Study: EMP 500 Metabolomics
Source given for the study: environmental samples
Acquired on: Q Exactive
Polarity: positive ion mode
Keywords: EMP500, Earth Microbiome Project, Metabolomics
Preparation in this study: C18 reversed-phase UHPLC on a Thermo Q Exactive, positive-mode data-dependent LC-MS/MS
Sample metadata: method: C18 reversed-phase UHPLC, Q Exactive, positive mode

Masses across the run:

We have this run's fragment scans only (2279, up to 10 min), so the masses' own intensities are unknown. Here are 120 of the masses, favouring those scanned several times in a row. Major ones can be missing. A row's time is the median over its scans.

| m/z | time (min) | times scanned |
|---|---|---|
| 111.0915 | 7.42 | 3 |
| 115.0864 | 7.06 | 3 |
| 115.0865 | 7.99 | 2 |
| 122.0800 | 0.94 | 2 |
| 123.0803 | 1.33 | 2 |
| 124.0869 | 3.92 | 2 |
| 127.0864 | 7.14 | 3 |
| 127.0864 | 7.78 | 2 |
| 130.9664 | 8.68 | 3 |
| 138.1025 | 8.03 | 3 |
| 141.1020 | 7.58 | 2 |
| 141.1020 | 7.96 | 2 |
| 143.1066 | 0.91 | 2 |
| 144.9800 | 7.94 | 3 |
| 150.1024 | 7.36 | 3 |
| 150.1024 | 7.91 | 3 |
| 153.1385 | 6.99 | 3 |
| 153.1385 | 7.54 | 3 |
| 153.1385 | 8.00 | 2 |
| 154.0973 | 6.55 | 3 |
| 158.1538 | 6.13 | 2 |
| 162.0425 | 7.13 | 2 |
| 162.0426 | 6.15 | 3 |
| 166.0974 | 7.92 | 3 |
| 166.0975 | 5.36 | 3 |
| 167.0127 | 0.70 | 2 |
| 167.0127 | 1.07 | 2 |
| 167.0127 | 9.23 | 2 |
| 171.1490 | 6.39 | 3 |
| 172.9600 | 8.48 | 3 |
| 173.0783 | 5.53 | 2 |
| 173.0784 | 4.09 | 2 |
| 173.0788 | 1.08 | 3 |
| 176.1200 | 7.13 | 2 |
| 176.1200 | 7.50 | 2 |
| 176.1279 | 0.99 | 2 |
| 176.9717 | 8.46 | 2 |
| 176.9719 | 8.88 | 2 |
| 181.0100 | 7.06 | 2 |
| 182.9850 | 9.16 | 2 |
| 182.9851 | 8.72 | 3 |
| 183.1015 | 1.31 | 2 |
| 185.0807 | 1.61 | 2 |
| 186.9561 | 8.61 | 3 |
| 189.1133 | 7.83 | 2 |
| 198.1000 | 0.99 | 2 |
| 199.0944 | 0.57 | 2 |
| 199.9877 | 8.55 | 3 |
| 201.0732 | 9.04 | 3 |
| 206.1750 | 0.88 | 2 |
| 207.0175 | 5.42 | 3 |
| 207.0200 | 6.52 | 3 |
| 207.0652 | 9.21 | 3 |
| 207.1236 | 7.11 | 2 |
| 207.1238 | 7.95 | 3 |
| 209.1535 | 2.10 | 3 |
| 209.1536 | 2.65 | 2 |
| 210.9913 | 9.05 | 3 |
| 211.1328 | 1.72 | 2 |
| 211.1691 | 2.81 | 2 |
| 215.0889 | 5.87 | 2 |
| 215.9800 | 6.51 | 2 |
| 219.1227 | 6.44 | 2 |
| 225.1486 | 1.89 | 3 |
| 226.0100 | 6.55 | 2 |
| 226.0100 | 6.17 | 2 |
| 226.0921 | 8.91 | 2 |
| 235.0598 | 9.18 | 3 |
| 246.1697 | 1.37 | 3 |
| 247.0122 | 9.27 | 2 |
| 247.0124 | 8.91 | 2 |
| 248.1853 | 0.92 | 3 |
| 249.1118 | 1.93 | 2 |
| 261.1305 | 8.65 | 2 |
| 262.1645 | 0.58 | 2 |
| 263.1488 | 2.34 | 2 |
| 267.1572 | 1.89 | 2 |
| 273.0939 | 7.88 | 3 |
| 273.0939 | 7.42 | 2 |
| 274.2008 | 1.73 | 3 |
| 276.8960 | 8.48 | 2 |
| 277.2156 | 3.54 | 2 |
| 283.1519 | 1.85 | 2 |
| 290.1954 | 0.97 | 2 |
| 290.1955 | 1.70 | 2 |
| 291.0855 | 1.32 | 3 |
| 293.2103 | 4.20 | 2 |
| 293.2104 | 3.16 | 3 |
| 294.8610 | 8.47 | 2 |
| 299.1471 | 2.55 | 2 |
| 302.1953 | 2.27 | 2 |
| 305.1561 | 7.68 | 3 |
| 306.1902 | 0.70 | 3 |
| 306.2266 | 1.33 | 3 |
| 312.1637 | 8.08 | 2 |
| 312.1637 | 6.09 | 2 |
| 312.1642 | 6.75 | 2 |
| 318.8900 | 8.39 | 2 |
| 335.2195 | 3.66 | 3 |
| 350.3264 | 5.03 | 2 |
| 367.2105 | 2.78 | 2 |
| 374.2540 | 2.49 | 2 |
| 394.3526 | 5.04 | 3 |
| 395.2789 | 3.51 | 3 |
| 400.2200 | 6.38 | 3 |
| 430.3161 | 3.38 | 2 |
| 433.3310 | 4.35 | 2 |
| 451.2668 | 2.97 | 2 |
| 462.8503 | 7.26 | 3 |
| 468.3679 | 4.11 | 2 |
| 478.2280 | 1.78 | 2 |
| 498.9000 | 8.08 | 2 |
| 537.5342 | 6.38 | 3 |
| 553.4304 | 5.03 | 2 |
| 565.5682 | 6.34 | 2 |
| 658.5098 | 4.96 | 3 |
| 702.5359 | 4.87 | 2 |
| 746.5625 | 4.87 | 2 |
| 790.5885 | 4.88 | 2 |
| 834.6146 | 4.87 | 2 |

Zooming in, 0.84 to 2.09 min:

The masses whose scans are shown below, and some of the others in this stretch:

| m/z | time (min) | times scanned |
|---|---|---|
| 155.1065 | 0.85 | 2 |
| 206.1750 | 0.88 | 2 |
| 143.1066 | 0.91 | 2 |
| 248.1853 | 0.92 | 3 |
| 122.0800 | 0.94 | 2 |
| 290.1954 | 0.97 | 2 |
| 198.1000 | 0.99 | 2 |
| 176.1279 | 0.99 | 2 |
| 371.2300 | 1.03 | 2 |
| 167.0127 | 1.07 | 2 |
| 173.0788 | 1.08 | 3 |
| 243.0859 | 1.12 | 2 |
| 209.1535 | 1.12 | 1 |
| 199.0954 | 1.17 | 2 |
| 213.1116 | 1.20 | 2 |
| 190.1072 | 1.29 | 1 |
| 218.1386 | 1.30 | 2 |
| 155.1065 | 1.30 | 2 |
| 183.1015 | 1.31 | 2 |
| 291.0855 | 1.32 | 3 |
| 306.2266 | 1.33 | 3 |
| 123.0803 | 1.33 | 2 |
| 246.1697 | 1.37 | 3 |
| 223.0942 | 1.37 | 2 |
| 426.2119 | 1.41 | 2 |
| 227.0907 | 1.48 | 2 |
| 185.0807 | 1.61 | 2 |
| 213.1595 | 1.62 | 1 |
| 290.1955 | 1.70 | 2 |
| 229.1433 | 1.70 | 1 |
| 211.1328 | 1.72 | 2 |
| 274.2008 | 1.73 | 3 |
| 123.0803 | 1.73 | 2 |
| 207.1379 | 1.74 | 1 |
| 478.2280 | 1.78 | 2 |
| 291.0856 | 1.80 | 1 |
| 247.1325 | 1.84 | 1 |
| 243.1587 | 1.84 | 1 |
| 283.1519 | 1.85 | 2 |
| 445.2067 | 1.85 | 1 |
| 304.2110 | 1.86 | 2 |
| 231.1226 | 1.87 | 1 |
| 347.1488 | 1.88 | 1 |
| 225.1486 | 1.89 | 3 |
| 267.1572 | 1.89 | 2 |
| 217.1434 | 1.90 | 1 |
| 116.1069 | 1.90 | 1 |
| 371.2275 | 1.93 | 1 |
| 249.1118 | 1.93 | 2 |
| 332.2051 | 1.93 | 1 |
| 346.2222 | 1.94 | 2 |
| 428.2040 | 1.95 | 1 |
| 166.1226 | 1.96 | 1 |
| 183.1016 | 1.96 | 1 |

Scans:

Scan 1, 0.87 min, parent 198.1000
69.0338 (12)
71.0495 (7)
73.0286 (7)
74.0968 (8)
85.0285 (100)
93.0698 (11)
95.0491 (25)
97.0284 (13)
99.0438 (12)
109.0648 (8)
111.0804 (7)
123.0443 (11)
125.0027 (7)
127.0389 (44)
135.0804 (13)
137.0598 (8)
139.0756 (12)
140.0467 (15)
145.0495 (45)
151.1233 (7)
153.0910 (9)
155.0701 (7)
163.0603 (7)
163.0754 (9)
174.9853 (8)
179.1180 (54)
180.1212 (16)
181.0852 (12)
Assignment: Low-mass fragments fit 123.0443 C7H7O2+, 93.0698 C7H9+, 74.0968 C4H12N+.

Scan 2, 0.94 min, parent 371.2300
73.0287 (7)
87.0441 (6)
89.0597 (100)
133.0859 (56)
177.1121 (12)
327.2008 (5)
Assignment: [M+H]+ of C16H34O9, probably Octaethylene glycol, OCCOCCOCCOCCOCCOCCOCCOCCO. Class: Organooxygen compounds.
Candidates for C16H34O9 [M+H]+, with the chance of each: Octaethylene glycol, OCCOCCOCCOCCOCCOCCOCCOCCO 0.73 | other 0.27
Assigned peaks: 73.0287 C3H5O2+ | 87.0441 C4H7O2+ | 89.0597 C4H9O2+ from *CCOCCO | 133.0859 C6H13O3+ from *CCOCCOCCO | 177.1121 C8H17O4+ from *CCOCCOCCOCCO | 327.2008 C14H31O8+

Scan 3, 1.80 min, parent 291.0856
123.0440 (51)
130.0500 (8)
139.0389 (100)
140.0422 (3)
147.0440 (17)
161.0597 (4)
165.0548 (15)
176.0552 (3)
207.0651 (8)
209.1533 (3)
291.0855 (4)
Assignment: Level 2: epicatechin | C15H14O6 | [M+H]+ | Oc1cc(C2Oc3cc(O)cc(O)c3CC2O)ccc1O Could also be 3`,4,4`,5,7-Pentahydroxyflavan (Oc1cc(O)c2c(c1)OC(c1ccc(O)c(O)c1)CC2O).
Assigned peaks: 123.0440 C7H7O2+ | 139.0389 C7H7O3+ | 147.0440 C9H7O2+ | 161.0597 C10H9O2+ | 165.0548 C9H9O3+ | 207.0651 C11H11O4+ | 291.0855 precursor

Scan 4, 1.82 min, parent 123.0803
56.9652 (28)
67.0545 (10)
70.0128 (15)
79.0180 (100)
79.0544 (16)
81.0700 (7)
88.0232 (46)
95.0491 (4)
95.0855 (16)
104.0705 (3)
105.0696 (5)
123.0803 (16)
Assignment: Ion C8H11O+, likely [M+H]+ of C8H10O; structure open.
Assigned peaks: 67.0545 C5H7+ | 79.0180 C5H3O+ | 79.0544 C6H7+ | 81.0700 C6H9+ | 95.0855 C7H11+ | 105.0696 C8H9+ | 123.0803 precursor

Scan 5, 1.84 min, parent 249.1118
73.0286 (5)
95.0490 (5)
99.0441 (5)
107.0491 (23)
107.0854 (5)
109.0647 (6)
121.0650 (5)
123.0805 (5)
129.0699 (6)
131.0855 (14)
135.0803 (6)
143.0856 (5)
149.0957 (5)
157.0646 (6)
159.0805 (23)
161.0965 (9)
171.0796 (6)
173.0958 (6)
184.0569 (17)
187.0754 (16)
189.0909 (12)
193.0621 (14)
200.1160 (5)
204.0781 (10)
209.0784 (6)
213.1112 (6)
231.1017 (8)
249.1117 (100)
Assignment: The ion is C14H17O4+.
Assigned peaks: 73.0286 C3H5O2+ | 95.0490 C6H7O+ | 99.0441 C5H7O2+ | 107.0491 C7H7O+ | 107.0854 C8H11+ | 109.0647 C7H9O+ | 121.0650 C8H9O+ | 123.0805 C8H11O+ | 129.0699 C10H9+ | 131.0855 C10H11+ | 135.0803 C9H11O+ | 143.0856 C11H11+ | 149.0957 C10H13O+ | 157.0646 C11H9O+ | 159.0805 C11H11O+ | 161.0965 C11H13O+ | 171.0796 C12H11O+ | 173.0958 C12H13O+ | 187.0754 C12H11O2+ | 189.0909 C12H13O2+ | 204.0781 C12H12O3+• | 231.1017 C14H15O3+ | 249.1117 precursor

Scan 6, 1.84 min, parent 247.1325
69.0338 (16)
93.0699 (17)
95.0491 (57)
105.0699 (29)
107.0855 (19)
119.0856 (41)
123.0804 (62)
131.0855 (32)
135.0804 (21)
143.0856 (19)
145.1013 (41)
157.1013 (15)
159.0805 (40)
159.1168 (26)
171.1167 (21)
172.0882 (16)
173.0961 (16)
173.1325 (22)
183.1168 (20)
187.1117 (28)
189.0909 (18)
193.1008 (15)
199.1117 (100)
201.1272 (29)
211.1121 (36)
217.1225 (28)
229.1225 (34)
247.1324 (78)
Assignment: The ion is C15H19O3+.
Assigned peaks: 69.0338 C4H5O+ | 93.0699 C7H9+ | 95.0491 C6H7O+ | 105.0699 C8H9+ | 107.0855 C8H11+ | 119.0856 C9H11+ | 123.0804 C8H11O+ | 131.0855 C10H11+ | 135.0804 C9H11O+ | 143.0856 C11H11+ | 145.1013 C11H13+ | 157.1013 C12H13+ | 159.0805 C11H11O+ | 159.1168 C12H15+ | 171.1167 C13H15+ | 172.0882 C12H12O+• | 173.0961 C12H13O+ | 173.1325 C13H17+ | 183.1168 C14H15+ | 187.1117 C13H15O+ | 189.0909 C12H13O2+ | 193.1008 C15H13+ | 199.1117 C14H15O+ | 201.1272 C14H17O+ | 211.1121 C15H15O+ | 217.1225 C14H17O2+ | 229.1225 C15H17O2+ | 247.1324 precursor

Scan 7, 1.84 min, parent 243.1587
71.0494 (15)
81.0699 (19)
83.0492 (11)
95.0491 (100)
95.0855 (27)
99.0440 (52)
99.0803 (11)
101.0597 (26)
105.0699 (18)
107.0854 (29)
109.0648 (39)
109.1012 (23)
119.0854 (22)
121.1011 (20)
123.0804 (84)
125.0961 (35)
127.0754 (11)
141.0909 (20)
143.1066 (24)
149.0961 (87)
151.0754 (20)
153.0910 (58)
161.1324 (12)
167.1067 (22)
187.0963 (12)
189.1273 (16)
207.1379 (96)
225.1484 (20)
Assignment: Ion C13H23O4+, likely [M+H]+ of C13H22O4; structure open.
Assigned peaks: 71.0494 C4H7O+ | 81.0699 C6H9+ | 83.0492 C5H7O+ | 95.0491 C6H7O+ | 95.0855 C7H11+ | 99.0440 C5H7O2+ | 99.0803 C6H11O+ | 101.0597 C5H9O2+ | 105.0699 C8H9+ | 107.0854 C8H11+ | 109.0648 C7H9O+ | 109.1012 C8H13+ | 119.0854 C9H11+ | 121.1011 C9H13+ | 123.0804 C8H11O+ | 125.0961 C8H13O+ | 127.0754 C7H11O2+ | 141.0909 C8H13O2+ | 143.1066 C8H15O2+ | 149.0961 C10H13O+ | 153.0910 C9H13O2+ | 161.1324 C12H17+ | 167.1067 C10H15O2+ | 187.0963 C9H15O4+ | 189.1273 C13H17O+ | 207.1379 C13H19O2+ | 225.1484 C13H21O3+

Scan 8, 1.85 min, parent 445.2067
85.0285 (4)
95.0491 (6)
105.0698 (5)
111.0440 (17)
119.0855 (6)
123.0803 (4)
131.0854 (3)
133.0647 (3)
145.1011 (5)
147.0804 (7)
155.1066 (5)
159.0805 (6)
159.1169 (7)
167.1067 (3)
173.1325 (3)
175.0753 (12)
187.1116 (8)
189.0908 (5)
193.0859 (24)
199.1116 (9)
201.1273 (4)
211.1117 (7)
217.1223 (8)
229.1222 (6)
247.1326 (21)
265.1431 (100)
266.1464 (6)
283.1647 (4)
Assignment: [M+H]+ of C21H32O10; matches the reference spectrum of CC12COC(C)(CC(OC3OC(CO)C(O)C(O)C3O)C1)C2(O)C=CC(C)=CC(=O)O. A positional isomer or stereoisomer could give the same spectrum.
Assigned peaks: 85.0285 C4H5O2+ | 95.0491 C6H7O+ | 105.0698 C8H9+ | 111.0440 C6H7O2+ | 119.0855 C9H11+ | 123.0803 C8H11O+ | 131.0854 C10H11+ | 133.0647 C9H9O+ | 145.1011 C11H13+ | 147.0804 C10H11O+ | 159.0805 C11H11O+ | 159.1169 C12H15+ | 173.1325 C13H17+ | 175.0753 C11H11O2+ | 187.1116 C13H15O+ | 189.0908 C12H13O2+ | 193.0859 C11H13O3+ | 199.1116 C14H15O+ | 201.1273 C14H17O+ | 211.1117 C15H15O+ | 217.1223 C14H17O2+ | 229.1222 C15H17O2+ | 247.1326 C15H19O3+ | 265.1431 C15H21O4+

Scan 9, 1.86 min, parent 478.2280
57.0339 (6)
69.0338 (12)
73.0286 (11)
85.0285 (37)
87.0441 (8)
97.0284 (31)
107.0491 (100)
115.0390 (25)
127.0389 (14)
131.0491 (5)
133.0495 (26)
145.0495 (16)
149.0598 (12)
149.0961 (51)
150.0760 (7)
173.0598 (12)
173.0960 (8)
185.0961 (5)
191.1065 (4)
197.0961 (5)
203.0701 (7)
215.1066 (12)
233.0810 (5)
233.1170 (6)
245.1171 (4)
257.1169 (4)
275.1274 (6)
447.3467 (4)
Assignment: Ion C21H36NO11+, likely [M+NH4]+ of C21H32O11; structure open.
Candidates for C21H32O11 [M+NH4]+, with the chance of each: CC(CCc1ccc(O)cc1)OC1OC(COC2OC(CO)C(O)C2O)C(O)C(O)C1O 0.20 | CC(CCc1ccc(O)cc1)OC1OC(COC2OCC(O)(CO)C2O)C(O)C(O)C1O 0.08 | CC(CCc1ccc(O)cc1)OC1OC(COC2OCC(O)C(O)C2O)C(O)C(O)C1O 0.07 | other 0.65
Assigned peaks: 57.0339 C3H5O+ | 69.0338 C4H5O+ | 73.0286 C3H5O2+ | 85.0285 C4H5O2+ | 87.0441 C4H7O2+ | 97.0284 C5H5O2+ | 107.0491 C7H7O+ | 115.0390 C5H7O3+ | 127.0389 C6H7O3+ | 131.0491 C9H7O+ | 133.0495 C5H9O4+ | 145.0495 C6H9O4+ | 149.0598 C9H9O2+ | 149.0961 C10H13O+ | 150.0760 C5H12NO4+ | 173.0598 C11H9O2+ | 173.0960 C12H13O+ | 185.0961 C13H13O+ | 191.1065 C12H15O2+ | 197.0961 C14H13O+ | 203.0701 C12H11O3+ | 215.1066 C14H15O2+ | 233.0810 C13H13O4+ | 233.1170 C14H17O3+ | 245.1171 C15H17O3+ | 257.1169 C16H17O3+

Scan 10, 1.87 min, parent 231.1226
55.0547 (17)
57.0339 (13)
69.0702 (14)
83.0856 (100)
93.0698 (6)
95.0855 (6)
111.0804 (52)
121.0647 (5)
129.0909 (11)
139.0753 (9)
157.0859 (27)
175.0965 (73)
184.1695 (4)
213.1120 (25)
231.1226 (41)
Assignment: Ion C11H19O5+, likely [M+H]+ of C11H18O5; structure open.
Candidates for C11H18O5 [M+H]+, with the chance of each: 8-(oxiran-2-ylmethoxy)-8-oxooctanoic acid, O=C(O)CCCCCCC(=O)OCC1CO1 0.28 | other 0.72
Assigned peaks: 55.0547 C4H7+ | 57.0339 C3H5O+ | 69.0702 C5H9+ | 83.0856 C6H11+ | 93.0698 C7H9+ | 95.0855 C7H11+ | 111.0804 C7H11O+ | 121.0647 C8H9O+ | 129.0909 C7H13O2+ | 139.0753 C8H11O2+ | 157.0859 C8H13O3+ | 175.0965 C8H15O4+ | 213.1120 C11H17O4+ | 231.1226 precursor

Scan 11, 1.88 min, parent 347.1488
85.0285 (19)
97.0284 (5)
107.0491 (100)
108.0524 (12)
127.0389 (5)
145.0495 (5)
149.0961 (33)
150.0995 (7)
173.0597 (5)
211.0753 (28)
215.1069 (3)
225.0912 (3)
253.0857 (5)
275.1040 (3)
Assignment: Ion C19H23O6+, likely [M+H]+ of C19H22O6; structure open.
Assigned peaks: 85.0285 C4H5O2+ | 97.0284 C5H5O2+ | 107.0491 C7H7O+ | 127.0389 C6H7O3+ | 145.0495 C6H9O4+ | 149.0961 C10H13O+ | 173.0597 C11H9O2+ | 211.0753 C14H11O2+ | 253.0857 C16H13O3+

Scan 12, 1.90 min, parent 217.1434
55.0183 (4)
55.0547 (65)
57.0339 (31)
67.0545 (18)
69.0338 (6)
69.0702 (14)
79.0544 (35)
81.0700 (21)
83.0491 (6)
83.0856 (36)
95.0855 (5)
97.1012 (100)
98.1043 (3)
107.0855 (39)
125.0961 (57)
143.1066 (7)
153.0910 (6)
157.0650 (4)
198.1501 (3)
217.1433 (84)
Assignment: The ion is C11H21O4+. Possibly formed in the source.
Assigned peaks: 55.0183 C3H3O+ | 55.0547 C4H7+ | 57.0339 C3H5O+ | 67.0545 C5H7+ | 69.0338 C4H5O+ | 69.0702 C5H9+ | 79.0544 C6H7+ | 81.0700 C6H9+ | 83.0491 C5H7O+ | 83.0856 C6H11+ | 95.0855 C7H11+ | 97.1012 C7H13+ | 107.0855 C8H11+ | 125.0961 C8H13O+ | 143.1066 C8H15O2+ | 153.0910 C9H13O2+ | 217.1433 precursor

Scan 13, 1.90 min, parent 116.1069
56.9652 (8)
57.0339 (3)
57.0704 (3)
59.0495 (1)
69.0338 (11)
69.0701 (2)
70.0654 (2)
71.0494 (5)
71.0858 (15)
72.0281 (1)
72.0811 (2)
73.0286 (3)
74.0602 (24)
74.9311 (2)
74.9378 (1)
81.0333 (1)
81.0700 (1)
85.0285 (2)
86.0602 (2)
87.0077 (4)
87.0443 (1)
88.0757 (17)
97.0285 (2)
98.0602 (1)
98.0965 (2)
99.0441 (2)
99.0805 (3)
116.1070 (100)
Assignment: The ion is C6H14NO+. Class: Fatty Acyls.
Assigned peaks: 57.0339 C3H5O+ | 57.0704 C4H9+ | 59.0495 C3H7O+ | 69.0701 C5H9+ | 70.0654 C4H8N+ | 71.0494 C4H7O+ | 71.0858 C5H11+ | 72.0811 C4H10N+ | 74.0602 C3H8NO+ | 86.0602 C4H8NO+ | 88.0757 C4H10NO+ | 98.0965 C6H12N+ | 99.0805 C6H11O+ | 116.1070 precursor

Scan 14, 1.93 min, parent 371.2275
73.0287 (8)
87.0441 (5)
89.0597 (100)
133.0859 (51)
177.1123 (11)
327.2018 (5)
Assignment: [M+H]+ of C16H34O9, probably Octaethylene glycol, OCCOCCOCCOCCOCCOCCOCCOCCO.
Candidates for C16H34O9 [M+H]+, with the chance of each: Octaethylene glycol, OCCOCCOCCOCCOCCOCCOCCOCCO 0.73 | other 0.27
Assigned peaks: 73.0287 C3H5O2+ | 87.0441 C4H7O2+ | 89.0597 C4H9O2+ from *CCOCCO | 133.0859 C6H13O3+ from *CCOCCOCCO | 177.1123 C8H17O4+ from *CCOCCOCCOCCO | 327.2018 C14H31O8+

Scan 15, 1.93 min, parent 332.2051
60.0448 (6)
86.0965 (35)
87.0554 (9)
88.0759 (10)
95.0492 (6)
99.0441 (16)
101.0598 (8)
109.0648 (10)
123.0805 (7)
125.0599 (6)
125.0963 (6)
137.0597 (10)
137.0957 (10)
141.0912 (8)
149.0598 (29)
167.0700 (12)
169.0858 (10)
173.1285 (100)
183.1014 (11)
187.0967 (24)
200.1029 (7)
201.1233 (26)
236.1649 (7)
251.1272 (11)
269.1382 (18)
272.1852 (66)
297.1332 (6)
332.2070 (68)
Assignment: Ion formula probably C16H30NO6+. A better scan would help confirm this.
Assigned peaks: 60.0448 C2H6NO+ | 86.0965 C5H12N+ | 88.0759 C4H10NO+ | 95.0492 C6H7O+ | 99.0441 C5H7O2+ | 101.0598 C5H9O2+ | 109.0648 C7H9O+ | 123.0805 C8H11O+ | 125.0599 C7H9O2+ | 125.0963 C8H13O+ | 137.0597 C8H9O2+ | 137.0957 C9H13O+ | 141.0912 C8H13O2+ | 149.0598 C9H9O2+ | 167.0700 C9H11O3+ | 169.0858 C9H13O3+ | 183.1014 C10H15O3+ | 187.0967 C9H15O4+ | 236.1649 C14H22NO2+ | 251.1272 C14H19O4+ | 269.1382 C14H21O5+ | 272.1852 C14H26NO4+ | 332.2070 precursor

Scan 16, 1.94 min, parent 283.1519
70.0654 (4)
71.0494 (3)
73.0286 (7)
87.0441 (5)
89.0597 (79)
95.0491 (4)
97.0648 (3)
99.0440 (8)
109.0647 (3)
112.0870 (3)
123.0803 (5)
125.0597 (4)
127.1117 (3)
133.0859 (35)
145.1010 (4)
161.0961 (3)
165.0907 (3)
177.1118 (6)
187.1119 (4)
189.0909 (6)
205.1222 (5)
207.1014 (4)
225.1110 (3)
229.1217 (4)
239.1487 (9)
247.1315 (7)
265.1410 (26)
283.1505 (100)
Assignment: Ion formula probably C13H24NaO5+. A better scan would help confirm this.
Assigned peaks: 73.0286 C3H5O2+ | 87.0441 C4H7O2+ | 89.0597 C4H9O2+ | 95.0491 C6H7O+ | 97.0648 C6H9O+ | 99.0440 C5H7O2+ | 109.0647 C7H9O+ | 123.0803 C8H11O+ | 125.0597 C7H9O2+ | 133.0859 C6H13O3+ | 145.1010 C11H13+ | 177.1118 C8H17O4+ | 187.1119 C13H15O+ | 205.1222 C13H17O2+ | 265.1410 C13H22NaO4+ | 283.1505 precursor

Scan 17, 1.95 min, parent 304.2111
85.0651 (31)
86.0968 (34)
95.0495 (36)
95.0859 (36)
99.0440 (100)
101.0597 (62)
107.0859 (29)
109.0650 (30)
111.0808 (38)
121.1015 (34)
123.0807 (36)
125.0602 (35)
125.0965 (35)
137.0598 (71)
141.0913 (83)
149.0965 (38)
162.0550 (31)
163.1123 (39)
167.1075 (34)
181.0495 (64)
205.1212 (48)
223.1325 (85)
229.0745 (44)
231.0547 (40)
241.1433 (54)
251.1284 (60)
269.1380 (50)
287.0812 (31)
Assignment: Tentative formulas, best first: C15H30NO5+ 0.51. Under C15H30NO5+: assigned product ions: 241.1433 C13H21O4+, 223.1325 C13H19O3+, 205.1212 C13H17O2+, 167.1075 C10H15O2+, 163.1123 C11H15O+, 149.0965 C10H13O+, 141.0913 C8H13O2+, 137.0598 C8H9O2+, 125.0965 C8H13O+, 125.0602 C7H9O2+, 123.0807 C8H11O+, 121.1015 C9H13+, 111.0808 C7H11O+, 109.0650 C7H9O+, 107.0859 C8H11+, 101.0597 C5H9O2+, 99.0440 C5H7O2+, 95.0859 C7H11+, 95.0495 C6H7O+, 86.0968 C5H12N+, 85.0651 C5H9O+.

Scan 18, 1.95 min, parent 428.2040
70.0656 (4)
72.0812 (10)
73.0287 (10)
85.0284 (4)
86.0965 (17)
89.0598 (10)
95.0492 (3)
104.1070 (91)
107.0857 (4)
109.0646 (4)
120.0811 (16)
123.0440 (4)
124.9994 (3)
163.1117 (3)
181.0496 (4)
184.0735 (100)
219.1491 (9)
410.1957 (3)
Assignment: Probably LPC 9:1;O2, C17H34NO9P, as [M+H]+.
Assigned peaks: 70.0656 C4H8N+ | 72.0812 C4H10N+ | 73.0287 C3H5O2+ | 86.0965 C5H12N+ | 89.0598 C4H9O2+ | 104.1070 C5H14NO+ | 120.0811 C8H10N+ | 181.0496 C9H9O4+ | 184.0735 C5H15NO4P+

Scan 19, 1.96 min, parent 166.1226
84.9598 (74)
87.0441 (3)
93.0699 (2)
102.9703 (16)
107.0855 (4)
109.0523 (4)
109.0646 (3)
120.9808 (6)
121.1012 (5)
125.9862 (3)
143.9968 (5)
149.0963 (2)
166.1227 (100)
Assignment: The ion is C10H16NO+. A better scan would help confirm this.

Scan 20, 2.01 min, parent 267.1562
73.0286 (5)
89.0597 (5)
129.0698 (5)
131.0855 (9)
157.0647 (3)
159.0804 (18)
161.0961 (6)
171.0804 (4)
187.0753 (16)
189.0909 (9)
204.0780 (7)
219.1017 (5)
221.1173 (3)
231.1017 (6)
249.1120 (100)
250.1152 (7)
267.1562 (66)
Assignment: Ion formula probably C13H24NaO4+. This ion alone may not settle the call. Some main peaks are unassigned, so the spectrum may be mixed.

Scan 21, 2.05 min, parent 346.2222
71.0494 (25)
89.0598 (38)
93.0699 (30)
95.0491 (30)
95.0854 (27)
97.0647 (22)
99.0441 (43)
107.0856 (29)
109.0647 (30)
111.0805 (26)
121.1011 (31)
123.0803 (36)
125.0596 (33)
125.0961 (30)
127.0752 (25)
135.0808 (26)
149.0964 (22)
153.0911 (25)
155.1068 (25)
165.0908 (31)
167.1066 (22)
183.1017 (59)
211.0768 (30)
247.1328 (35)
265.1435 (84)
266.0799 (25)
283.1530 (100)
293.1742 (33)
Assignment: Ion C17H32NO6+, likely [M+NH4]+ of C17H28O6; structure open.
Assigned peaks: 71.0494 C4H7O+ | 89.0598 C4H9O2+ | 93.0699 C7H9+ | 95.0491 C6H7O+ | 95.0854 C7H11+ | 97.0647 C6H9O+ | 99.0441 C5H7O2+ | 107.0856 C8H11+ | 109.0647 C7H9O+ | 111.0805 C7H11O+ | 121.1011 C9H13+ | 123.0803 C8H11O+ | 125.0596 C7H9O2+ | 125.0961 C8H13O+ | 127.0752 C7H11O2+ | 135.0808 C9H11O+ | 149.0964 C10H13O+ | 153.0911 C9H13O2+ | 155.1068 C9H15O2+ | 165.0908 C10H13O2+ | 167.1066 C10H15O2+ | 183.1017 C10H15O3+ | 247.1328 C15H19O3+ | 265.1435 C15H21O4+ | 283.1530 C15H23O5+ | 293.1742 C17H25O4+

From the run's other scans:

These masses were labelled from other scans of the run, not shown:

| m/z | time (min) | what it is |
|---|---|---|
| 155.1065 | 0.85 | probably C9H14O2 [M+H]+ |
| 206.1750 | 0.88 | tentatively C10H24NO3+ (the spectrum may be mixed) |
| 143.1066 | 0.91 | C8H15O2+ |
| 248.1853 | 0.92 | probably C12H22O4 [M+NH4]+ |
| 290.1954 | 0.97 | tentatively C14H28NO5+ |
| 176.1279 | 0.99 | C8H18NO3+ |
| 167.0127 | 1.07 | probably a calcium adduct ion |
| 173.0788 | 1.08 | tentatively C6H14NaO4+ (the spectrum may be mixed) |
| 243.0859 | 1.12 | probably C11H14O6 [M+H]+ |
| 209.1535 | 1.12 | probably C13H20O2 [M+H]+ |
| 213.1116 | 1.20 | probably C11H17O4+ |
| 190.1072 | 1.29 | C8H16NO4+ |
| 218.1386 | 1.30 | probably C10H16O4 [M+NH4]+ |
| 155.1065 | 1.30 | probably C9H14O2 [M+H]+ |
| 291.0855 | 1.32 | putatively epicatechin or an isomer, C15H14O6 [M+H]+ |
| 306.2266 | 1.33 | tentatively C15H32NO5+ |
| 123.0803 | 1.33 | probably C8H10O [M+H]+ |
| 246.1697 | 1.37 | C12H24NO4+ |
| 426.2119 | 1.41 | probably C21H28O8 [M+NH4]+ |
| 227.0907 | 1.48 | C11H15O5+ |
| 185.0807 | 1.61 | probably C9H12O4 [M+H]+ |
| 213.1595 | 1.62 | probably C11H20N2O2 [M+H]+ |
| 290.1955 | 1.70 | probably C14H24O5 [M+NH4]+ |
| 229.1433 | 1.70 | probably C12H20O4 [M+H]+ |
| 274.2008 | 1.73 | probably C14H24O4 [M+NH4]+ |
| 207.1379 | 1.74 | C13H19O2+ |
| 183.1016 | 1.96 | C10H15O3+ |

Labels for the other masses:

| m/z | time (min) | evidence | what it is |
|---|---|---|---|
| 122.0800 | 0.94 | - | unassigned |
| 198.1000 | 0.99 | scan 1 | unassigned |
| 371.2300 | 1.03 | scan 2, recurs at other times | likely Octaethylene glycol, C16H34O9 [M+H]+, usually a lab contaminant (perhaps background, or a peak's tail) |
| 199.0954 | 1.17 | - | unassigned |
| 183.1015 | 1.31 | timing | probably [M+H-H2O]+ of the molecule that gives 218.1386 (C10H16O4) |
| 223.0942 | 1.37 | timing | probably [M+Na]+ of the molecule that gives 218.1386 (C10H16O4) |
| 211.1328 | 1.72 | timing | probably [M+H-H2O]+ of the molecule that gives 229.1433 (C12H20O4) |
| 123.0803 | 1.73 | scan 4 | probably C8H10O [M+H]+ |
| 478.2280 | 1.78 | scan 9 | probably C21H32O11 [M+NH4]+ |
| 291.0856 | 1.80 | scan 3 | putatively epicatechin or an isomer, C15H14O6 [M+H]+ |
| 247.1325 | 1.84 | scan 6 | C15H19O3+ |
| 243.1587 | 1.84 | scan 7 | probably C13H22O4 [M+H]+ |
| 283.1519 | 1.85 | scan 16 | tentatively C13H24NaO5+ |
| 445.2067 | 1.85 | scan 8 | putatively CC(C=CC1(O)C2(C)COC1(C)CC(OC1OC(CO)C(O)C(O)C1O)C2)=CC(=O)O or an isomer, C21H32O10 [M+H]+ |
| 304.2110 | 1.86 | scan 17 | unassigned |
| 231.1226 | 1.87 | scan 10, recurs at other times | probably C11H18O5 [M+H]+ (perhaps background, or a peak's tail) |
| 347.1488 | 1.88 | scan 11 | probably C19H22O6 [M+H]+ |
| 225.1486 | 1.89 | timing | probably [M+H-H2O]+ of the molecule that gives 243.1587 (C13H22O4) |
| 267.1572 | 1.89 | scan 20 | tentatively C13H24NaO4+ (the spectrum may be mixed) |
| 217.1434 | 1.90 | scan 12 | C11H21O4+ |
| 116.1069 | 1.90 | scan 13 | C6H14NO+ |
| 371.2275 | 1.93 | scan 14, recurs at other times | likely Octaethylene glycol, C16H34O9 [M+H]+, usually a lab contaminant (perhaps background, or a peak's tail) |
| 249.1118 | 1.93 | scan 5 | C14H17O4+ |
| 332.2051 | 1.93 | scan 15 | tentatively C16H30NO6+ |
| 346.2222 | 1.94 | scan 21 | probably C17H28O6 [M+NH4]+ |
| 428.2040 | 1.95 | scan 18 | likely LPC 9:1;O2, C17H34NO9P [M+H]+ |
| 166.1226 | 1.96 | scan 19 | probably C10H16NO+ |

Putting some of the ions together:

- At 1.30 min, 3 masses probably come from one molecule, C10H16O4: 218.1386 [M+NH4]+, 223.0942 [M+Na]+ and 183.1015 [M+H-H2O]+.
- At 1.70 min, 2 masses probably come from one molecule, C12H20O4: 229.1433 [M+H]+ and 211.1328 [M+H-H2O]+.
- At 1.84 min, 2 masses probably come from one molecule, C13H22O4: 243.1587 [M+H]+ and 225.1486 [M+H-H2O]+.